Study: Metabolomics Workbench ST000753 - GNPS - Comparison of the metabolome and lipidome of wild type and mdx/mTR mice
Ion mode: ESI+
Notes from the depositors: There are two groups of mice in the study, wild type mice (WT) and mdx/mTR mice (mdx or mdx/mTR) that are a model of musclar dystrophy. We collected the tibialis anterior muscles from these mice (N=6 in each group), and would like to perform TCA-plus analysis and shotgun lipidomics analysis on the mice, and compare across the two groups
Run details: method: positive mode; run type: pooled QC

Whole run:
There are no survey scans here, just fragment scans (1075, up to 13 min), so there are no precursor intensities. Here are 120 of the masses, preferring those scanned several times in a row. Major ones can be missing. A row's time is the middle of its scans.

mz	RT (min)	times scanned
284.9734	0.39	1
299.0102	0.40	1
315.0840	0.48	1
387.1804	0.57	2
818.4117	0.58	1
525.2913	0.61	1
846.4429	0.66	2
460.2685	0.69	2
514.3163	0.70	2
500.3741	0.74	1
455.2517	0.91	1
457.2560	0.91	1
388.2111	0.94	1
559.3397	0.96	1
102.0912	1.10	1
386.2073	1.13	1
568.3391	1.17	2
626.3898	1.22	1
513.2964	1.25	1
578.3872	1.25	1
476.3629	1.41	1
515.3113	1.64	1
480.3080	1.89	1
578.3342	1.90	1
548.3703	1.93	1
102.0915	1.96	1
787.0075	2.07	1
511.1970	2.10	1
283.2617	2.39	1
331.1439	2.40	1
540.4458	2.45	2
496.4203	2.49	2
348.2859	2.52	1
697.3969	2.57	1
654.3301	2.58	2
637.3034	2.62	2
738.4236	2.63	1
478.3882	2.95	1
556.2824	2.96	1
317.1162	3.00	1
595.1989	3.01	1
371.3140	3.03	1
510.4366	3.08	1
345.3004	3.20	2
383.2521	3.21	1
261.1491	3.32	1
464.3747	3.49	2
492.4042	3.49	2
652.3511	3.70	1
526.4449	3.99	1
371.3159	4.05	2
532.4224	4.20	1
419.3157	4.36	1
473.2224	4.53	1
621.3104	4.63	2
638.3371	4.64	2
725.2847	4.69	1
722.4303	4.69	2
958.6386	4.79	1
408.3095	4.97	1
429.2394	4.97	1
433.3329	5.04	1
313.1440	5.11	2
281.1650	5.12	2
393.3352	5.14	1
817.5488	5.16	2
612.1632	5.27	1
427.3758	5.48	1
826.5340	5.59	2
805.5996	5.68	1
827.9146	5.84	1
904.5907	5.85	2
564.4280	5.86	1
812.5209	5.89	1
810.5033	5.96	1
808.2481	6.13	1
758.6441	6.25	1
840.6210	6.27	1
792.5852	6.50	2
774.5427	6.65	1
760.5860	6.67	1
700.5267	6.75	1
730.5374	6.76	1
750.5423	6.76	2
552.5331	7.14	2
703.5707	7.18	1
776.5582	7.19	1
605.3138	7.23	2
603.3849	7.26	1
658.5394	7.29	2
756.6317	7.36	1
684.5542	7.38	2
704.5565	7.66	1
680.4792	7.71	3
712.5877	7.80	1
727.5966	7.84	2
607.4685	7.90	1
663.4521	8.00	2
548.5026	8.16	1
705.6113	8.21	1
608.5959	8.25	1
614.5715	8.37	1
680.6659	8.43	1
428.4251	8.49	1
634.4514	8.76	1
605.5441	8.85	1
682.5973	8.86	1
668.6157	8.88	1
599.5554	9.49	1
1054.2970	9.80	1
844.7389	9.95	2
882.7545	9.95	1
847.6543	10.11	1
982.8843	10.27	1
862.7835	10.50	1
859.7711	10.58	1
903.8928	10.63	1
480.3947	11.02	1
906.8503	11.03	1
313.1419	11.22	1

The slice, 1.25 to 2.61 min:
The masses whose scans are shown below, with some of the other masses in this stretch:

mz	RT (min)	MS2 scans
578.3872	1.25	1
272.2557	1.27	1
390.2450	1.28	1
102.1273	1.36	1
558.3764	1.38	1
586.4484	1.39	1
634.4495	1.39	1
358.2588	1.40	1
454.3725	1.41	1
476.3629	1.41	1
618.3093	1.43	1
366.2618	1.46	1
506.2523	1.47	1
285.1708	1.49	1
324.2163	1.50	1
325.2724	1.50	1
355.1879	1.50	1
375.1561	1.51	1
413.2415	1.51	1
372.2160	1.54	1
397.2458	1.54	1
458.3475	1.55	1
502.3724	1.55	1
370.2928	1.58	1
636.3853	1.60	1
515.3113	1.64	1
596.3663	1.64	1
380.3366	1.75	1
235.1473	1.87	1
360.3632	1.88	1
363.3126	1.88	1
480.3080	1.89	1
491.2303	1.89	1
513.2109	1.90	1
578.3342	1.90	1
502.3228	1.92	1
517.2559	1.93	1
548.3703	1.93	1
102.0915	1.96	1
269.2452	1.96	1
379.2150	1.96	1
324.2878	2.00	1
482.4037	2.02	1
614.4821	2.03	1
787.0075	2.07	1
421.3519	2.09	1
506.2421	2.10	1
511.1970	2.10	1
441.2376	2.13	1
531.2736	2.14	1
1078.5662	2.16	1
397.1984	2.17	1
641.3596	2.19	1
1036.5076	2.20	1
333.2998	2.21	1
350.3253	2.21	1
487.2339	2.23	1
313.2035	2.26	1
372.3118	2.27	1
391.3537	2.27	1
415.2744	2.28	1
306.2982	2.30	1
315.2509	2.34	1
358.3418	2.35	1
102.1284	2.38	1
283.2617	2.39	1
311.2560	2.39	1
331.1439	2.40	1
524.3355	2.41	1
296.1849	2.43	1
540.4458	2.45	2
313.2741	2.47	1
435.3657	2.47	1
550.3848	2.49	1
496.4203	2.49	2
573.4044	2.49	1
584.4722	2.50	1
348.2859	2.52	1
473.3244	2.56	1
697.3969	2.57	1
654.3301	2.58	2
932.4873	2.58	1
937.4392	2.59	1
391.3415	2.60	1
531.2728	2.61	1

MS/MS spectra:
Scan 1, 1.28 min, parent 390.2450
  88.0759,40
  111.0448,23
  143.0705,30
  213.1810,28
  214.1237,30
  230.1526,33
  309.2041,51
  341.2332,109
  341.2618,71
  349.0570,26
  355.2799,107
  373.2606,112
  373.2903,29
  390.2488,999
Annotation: By mass alone: 143.0705 C7H11O3+, 88.0759 C4H10NO+.

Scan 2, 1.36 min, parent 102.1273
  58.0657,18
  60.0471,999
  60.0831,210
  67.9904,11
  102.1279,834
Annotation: Ion formula probably C6H16N+. Possibly formed in the source.

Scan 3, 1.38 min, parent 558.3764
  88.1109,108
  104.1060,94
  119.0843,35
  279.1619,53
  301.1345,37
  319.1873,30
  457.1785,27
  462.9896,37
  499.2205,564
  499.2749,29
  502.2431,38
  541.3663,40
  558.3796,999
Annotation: By mass alone: 104.1060 C5H14NO+, 88.1109 C5H14N+. Possible markers: 104.1060 (choline).

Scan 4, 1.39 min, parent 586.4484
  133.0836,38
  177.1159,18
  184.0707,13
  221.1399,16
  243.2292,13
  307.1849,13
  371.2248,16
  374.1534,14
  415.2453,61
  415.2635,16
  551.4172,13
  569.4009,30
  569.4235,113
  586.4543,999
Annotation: Losses from the precursor: NH3 to 569.4235.

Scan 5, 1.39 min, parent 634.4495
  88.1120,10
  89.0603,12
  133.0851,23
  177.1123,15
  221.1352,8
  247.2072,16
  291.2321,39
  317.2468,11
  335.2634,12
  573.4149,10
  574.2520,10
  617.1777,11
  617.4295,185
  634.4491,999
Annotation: By mass alone: 89.0603 C4H9O2+, 88.1120 C5H14N+.

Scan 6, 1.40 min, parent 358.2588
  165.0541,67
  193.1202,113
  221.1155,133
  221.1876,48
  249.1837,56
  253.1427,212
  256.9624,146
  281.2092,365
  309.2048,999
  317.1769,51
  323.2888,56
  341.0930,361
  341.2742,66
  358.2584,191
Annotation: Ion formula probably C19H36NO5+. (p = 0.54).
Peak formulas, by exact mass: 165.0541 C9H9O3+; 249.1837 C16H25O2+; 281.2092 C17H29O3+ (C2H7NO2 lost); 309.2048 C18H29O4+; 358.2584 C19H36NO5+ (precursor)

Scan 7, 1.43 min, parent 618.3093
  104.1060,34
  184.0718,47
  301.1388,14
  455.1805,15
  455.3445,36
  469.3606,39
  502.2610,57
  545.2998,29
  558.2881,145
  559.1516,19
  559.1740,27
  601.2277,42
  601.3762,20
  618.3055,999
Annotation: Losses from the precursor: C2H4O2 to 558.2881. By mass alone: 104.1060 C5H14NO+. Possible markers: 104.1060 (choline).

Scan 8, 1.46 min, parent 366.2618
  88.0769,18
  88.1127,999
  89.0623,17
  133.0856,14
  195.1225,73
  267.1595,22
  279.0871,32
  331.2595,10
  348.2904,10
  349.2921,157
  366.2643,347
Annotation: By mass alone: 88.1127 C5H14N+. Candidate ion formulas, none certain: C21H36NO4+ 0.30.

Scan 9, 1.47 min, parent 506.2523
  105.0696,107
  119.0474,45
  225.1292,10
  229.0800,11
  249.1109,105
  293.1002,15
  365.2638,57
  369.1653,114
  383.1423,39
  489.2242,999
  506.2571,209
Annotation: Ion formula probably C30H36NO6+. (p = 0.57).
Peak formulas, by exact mass: 105.0696 C8H9+; 249.1109 C14H17O4+; 489.2242 C30H33O6+ (NH3 lost); 506.2571 C30H36NO6+ (precursor)

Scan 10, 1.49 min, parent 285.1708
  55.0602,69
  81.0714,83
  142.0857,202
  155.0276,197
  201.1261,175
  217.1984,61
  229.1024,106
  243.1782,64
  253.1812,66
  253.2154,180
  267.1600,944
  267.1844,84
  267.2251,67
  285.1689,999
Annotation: Losses from the precursor: H2O to 267.1600. Candidate ion formulas, none certain: C14H26N2O2P+ 0.42; C16H21N4O+ 0.17.

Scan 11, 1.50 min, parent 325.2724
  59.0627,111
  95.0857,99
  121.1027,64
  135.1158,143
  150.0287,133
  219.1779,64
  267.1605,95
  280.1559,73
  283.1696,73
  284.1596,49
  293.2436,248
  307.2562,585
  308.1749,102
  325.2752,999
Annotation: By mass alone: 135.1158 C10H15+, 95.0857 C7H11+.

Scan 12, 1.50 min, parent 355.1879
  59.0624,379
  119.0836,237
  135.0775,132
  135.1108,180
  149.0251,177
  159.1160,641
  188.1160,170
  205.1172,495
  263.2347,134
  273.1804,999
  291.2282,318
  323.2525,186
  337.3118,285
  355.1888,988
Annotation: Ion formula probably C20H28NaO4+.

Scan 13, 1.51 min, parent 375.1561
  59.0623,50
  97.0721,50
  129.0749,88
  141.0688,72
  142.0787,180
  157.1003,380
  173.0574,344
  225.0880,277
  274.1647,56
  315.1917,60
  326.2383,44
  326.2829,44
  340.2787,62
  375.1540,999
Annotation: By mass alone: 157.1003 C12H13+, 141.0688 C11H9+.

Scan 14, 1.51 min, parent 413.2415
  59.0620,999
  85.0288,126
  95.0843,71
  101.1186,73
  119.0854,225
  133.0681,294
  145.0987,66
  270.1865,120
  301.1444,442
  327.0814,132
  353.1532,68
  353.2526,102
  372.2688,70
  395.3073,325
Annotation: By mass alone: 119.0854 C9H11+, 85.0288 C4H5O2+.

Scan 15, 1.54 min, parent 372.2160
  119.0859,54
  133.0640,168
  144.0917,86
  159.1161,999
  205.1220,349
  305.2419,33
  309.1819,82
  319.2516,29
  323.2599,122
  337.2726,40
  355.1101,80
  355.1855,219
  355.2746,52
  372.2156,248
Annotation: Ion formula probably C22H30NO4+. This scan alone may not settle the call. (p = 0.74).
Peak formulas, by exact mass: 119.0859 C9H11+; 133.0640 C9H9O+; 159.1161 C12H15+; 205.1220 C13H17O2+; 372.2156 C22H30NO4+ (precursor)

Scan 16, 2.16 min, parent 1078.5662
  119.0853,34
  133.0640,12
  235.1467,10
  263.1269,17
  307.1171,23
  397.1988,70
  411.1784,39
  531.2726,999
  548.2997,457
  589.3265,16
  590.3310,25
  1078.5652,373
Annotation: Ion formula probably C66H80NO12+. Another ion of the same compound would help confirm this. Much of the strong signal is not assigned to this ion.

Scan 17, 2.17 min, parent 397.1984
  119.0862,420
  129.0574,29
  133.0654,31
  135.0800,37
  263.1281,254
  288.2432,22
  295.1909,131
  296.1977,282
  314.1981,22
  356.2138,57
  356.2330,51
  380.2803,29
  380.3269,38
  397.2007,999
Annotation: Ion formula probably C24H29O5+. (p = 0.66).
Peak formulas, by exact mass: 119.0862 C9H11+; 133.0654 C9H9O+; 135.0800 C9H11O+; 263.1281 C15H19O4+; 397.2007 C24H29O5+ (precursor)
Chance of each structure for C24H30O6 [M+H-H2O]+: Dimethyldibenzylidene sorbitol, Cc1ccc(C2OC3COC(c4ccc(C)c(C)c4)OC3C(C(O)CO)O2)cc1C: 0.17; none of these: 0.83

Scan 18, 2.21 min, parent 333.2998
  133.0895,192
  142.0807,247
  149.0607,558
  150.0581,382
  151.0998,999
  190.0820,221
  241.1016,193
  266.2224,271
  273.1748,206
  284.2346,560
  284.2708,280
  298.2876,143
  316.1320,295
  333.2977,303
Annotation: Ion formula probably C19H41O4+. This scan alone may not settle the call.

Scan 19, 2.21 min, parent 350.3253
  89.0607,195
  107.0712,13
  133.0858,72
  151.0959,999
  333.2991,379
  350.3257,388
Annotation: [M+NH4]+ of C19H40O4; a weak lead is 2-[2-(2-tridecoxyethoxy)ethoxy]ethanol, CCCCCCCCCCCCCOCCOCCOCCO or something close to it. (p = 0.51).
Peak formulas, by exact mass: 151.0959 C6H15O4+; 333.2991 C19H41O4+ (NH3 lost); 350.3257 C19H44NO4+ (precursor)

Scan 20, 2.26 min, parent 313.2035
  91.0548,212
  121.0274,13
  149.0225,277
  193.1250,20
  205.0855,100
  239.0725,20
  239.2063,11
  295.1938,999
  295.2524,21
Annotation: Losses from the precursor: H2O to 295.1938. By mass alone: 91.0548 C7H7+. Possible markers: 91.0548 (benzyl or tropylium). Candidate ion formulas, none certain: C16H30N2O2P+ 0.62. If right, neutral C16H29N2O2P, [M+H]+.

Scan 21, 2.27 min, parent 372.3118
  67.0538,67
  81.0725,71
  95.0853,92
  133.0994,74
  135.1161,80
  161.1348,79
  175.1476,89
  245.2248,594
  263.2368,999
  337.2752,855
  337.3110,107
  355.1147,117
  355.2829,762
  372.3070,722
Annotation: Losses from the precursor: H2O + NH3 to 337.2752. By mass alone: 135.1161 C10H15+, 95.0853 C7H11+, 67.0538 C5H7+.

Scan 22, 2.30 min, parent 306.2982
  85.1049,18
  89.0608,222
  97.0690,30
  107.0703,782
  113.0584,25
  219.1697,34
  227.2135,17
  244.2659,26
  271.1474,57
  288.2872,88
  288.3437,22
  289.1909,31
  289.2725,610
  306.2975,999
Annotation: Losses from the precursor: NH3 to 289.2725, H2O to 288.2872.

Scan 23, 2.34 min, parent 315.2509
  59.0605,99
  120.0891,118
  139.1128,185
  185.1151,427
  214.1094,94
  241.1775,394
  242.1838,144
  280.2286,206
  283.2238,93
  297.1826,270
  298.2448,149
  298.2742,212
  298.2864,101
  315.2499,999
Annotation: The ion is C18H35O4+. This scan alone may not settle the call.

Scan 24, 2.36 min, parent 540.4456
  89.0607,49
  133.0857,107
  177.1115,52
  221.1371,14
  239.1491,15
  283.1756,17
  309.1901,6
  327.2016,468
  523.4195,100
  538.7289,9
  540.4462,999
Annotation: Ion C28H62NO8+, likely [M+NH4]+ of C28H58O8; structure open. (p = 0.87).
Peak formulas, by exact mass: 327.2016 C14H31O8+; 523.4195 C28H59O8+ (NH3 lost); 540.4462 C28H62NO8+ (precursor)
Chance of each structure for C28H58O8 [M+NH4]+: CCCCCCCCCCCCCCOCCOCCOCCOCCOCCOCCOCCO: 0.26; CCCCCCCCCCCCC(C)OCCOCCOCCOCCOCCOCCOCCO (in silico): 0.06; none of these: 0.68

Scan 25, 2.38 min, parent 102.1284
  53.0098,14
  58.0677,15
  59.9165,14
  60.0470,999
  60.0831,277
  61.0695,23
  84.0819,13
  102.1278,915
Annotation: Ion formula probably C6H16N+.

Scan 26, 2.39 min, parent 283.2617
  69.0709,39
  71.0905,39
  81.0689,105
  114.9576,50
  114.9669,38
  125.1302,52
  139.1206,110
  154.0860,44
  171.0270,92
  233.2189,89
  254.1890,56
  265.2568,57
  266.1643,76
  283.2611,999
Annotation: Ion formula probably C18H35O2+. This scan alone may not settle the call.

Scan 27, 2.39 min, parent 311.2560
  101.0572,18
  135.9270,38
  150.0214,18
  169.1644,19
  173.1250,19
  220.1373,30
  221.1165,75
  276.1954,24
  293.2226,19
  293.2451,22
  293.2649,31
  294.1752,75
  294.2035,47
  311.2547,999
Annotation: Ion formula probably C17H36NaO3+. Another ion of the same compound would help confirm this.

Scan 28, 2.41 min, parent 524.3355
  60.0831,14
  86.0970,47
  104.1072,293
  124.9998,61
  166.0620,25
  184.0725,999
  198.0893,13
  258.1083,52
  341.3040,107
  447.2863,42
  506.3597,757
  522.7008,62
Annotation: Ion C25H51NO8P+, likely [M+H]+ of C25H50NO8P; structure open. (p = 0.74).
Peak formulas, by exact mass: 86.0970 C5H12N+; 104.1072 C5H14NO+; 124.9998 C2H6O4P+; 184.0725 C5H15NO4P+; 258.1083 C8H21NO6P+; 341.3040 C21H41O3+; 447.2863 C23H44O6P+ (C2H7NO2 lost)

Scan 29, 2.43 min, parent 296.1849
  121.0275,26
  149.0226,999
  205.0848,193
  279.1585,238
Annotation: Likely Dibutyl phthalate, CCCCOC(=O)c1ccccc1C(=O)OCCCC or a close isomer (C16H22O4, [M+NH4]+). (p = 0.90).
Peak formulas, by exact mass: 149.0226 C8H5O3+; 279.1585 C16H23O4+ (NH3 lost)
Chance of each structure for C16H22O4 [M+NH4]+: Dibutyl phthalate, CCCCOC(=O)c1ccccc1C(=O)OCCCC: 0.45; Diisobutyl phthalate, CC(C)COC(=O)c1ccccc1C(=O)OCC(C)C: 0.03; none of these: 0.52

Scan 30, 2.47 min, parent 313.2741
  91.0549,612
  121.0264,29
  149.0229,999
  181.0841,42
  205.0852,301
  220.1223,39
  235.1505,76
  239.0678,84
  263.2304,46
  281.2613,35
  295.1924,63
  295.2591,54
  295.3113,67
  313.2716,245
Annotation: Ion formula probably C19H37O3+. This scan alone may not settle the call.

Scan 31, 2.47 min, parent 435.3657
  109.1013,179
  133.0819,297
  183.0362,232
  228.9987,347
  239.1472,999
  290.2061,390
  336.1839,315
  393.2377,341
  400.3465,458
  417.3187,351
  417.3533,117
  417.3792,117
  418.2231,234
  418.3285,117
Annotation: Ion formula probably C24H51O6+. This scan alone may not settle the call.

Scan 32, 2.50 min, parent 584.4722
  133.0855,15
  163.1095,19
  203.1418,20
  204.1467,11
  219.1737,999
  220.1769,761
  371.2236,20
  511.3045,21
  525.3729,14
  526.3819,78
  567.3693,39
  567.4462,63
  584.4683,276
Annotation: [M+NH4]+ of C30H62O9; a weak lead is CCCCCCCCCCCCCCOCCOCCOCCOCCOCCOCCOCCOCCO or something close to it. This scan alone may not settle the call. (p = 0.62).
Peak formulas, by exact mass: 219.1737 C15H23O+; 567.4462 C30H63O9+ (NH3 lost); 584.4683 C30H66NO9+ (precursor)

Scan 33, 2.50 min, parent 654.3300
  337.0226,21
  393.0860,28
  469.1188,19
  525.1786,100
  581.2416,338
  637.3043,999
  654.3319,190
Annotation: Tentatively CC(C)(C)c1ccc(OP2(=O)OCC3(CO2)COP(=O)(Oc2ccc(C(C)(C)C)cc2C(C)(C)C)OC3)c(C(C)(C)C)c1 (C33H50O8P2, [M+NH4]+). (p = 0.63).
Peak formulas, by exact mass: 525.1786 C25H35O8P2+; 581.2416 C29H43O8P2+ (C4H11N lost); 637.3043 C33H51O8P2+ (NH3 lost); 654.3319 C33H54NO8P2+ (precursor)
Chance of each structure for C33H50O8P2 [M+NH4]+: CC(C)(C)c1ccc(OP2(=O)OCC3(CO2)COP(=O)(Oc2ccc(C(C)(C)C)cc2C(C)(C)C)OC3)c(C(C)(C)C)c1: 0.63; none of these: 0.37

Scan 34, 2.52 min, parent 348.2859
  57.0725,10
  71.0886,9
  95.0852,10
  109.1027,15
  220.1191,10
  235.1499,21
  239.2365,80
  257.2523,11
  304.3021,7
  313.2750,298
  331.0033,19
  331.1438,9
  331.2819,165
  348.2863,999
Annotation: Likely the lipid NAE 18:1 (C20H39NO2, [M+Na]+). Another ion of the same compound would help confirm this. (p = 0.74).
Peak formulas, by exact mass: 239.2365 C16H31O+; 348.2863 C20H39NNaO2+ (precursor)

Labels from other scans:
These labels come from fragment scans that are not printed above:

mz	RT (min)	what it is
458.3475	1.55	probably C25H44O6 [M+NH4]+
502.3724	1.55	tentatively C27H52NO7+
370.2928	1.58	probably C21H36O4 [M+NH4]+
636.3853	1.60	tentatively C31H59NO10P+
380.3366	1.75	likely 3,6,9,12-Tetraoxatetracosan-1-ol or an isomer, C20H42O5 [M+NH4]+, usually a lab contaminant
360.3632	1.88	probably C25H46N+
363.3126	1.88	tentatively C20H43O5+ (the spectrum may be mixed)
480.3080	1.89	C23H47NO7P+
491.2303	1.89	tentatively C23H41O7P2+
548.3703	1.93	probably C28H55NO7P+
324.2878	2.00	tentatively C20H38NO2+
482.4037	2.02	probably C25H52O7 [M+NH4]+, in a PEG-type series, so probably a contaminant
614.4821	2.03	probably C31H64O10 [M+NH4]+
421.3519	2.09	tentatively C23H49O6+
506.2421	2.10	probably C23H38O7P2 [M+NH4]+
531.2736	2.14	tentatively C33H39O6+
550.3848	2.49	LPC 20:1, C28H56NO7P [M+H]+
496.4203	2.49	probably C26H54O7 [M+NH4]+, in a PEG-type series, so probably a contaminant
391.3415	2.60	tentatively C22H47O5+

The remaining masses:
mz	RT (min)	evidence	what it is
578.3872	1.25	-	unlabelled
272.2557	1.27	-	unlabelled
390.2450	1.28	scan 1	unlabelled
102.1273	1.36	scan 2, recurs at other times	tentatively C6H16N+ (perhaps background, or a peak's tail)
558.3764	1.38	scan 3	unlabelled
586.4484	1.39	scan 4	unlabelled
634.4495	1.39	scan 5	unlabelled
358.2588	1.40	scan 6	tentatively C19H36NO5+
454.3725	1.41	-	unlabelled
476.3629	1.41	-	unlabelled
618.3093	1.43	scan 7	unlabelled
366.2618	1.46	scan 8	unlabelled
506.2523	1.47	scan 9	tentatively C30H36NO6+
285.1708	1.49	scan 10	unlabelled
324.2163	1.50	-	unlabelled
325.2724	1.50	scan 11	unlabelled
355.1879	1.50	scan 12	tentatively C20H28NaO4+
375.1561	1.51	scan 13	unlabelled
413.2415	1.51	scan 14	unlabelled
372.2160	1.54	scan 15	tentatively C22H30NO4+
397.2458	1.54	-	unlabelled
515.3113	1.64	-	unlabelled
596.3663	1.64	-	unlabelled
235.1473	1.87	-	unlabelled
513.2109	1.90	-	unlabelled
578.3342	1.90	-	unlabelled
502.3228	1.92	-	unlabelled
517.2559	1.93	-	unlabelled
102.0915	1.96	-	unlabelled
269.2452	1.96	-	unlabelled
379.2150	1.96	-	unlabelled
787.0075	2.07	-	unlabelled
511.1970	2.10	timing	probably [M+Na]+ of the molecule that gives 506.2421 (C23H38O7P2)
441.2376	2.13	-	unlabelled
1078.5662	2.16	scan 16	tentatively C66H80NO12+ (the spectrum may be mixed)
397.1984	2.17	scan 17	tentatively C24H29O5+
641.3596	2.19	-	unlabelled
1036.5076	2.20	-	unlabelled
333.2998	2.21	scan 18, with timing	probably [M+H]+ of the molecule that gives 350.3253 (tentatively 2-[2-(2-tridecoxyethoxy)ethoxy]ethanol or an isomer), usually a lab contaminant
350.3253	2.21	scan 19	tentatively 2-[2-(2-tridecoxyethoxy)ethoxy]ethanol or an isomer, C19H40O4 [M+NH4]+, usually a lab contaminant
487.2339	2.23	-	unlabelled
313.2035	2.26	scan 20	unlabelled
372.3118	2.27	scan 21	unlabelled
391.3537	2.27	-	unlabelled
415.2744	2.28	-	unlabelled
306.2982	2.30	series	probably a PEG-type polymer or detergent, in a series with steps of C2H4O
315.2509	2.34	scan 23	probably C18H35O4+
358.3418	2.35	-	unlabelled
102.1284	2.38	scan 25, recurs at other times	tentatively C6H16N+ (perhaps background, or a peak's tail)
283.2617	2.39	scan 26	tentatively C18H35O2+
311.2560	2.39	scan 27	tentatively C17H36NaO3+
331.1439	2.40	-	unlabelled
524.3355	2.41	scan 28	probably C25H50NO8P [M+H]+
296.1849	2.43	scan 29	likely Dibutyl phthalate or an isomer, C16H22O4 [M+NH4]+, usually a lab contaminant
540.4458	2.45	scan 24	probably C28H58O8 [M+NH4]+, in a PEG-type series, so probably a contaminant
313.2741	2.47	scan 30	tentatively C19H37O3+
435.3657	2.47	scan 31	tentatively C24H51O6+
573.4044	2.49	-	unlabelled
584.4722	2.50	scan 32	tentatively CCCCCCCCCCCCCCOCCOCCOCCOCCOCCOCCOCCOCCO or an isomer, C30H62O9 [M+NH4]+, usually a lab contaminant
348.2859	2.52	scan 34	likely NAE 18:1, C20H39NO2 [M+Na]+
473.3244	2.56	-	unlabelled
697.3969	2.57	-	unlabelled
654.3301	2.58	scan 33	tentatively CC(C)(C)c1ccc(OP2(=O)OCC3(CO2)COP(=O)(Oc2ccc(C(C)(C)C)cc2C(C)(C)C)OC3)c(C(C)(C)C)c1, C33H50O8P2 [M+NH4]+, usually a lab contaminant
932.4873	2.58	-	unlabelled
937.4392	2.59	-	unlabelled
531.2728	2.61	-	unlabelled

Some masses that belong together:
- At 2.10 min, 2 masses probably come from one molecule, C23H38O7P2: 506.2421 [M+NH4]+ and 511.1970 [M+Na]+.
- At 2.21 min, 2 masses probably come from one molecule, tentatively 2-[2-(2-tridecoxyethoxy)ethoxy]ethanol or an isomer (C19H40O4), usually a lab contaminant: 350.3253 [M+NH4]+ and 333.2998 [M+H]+.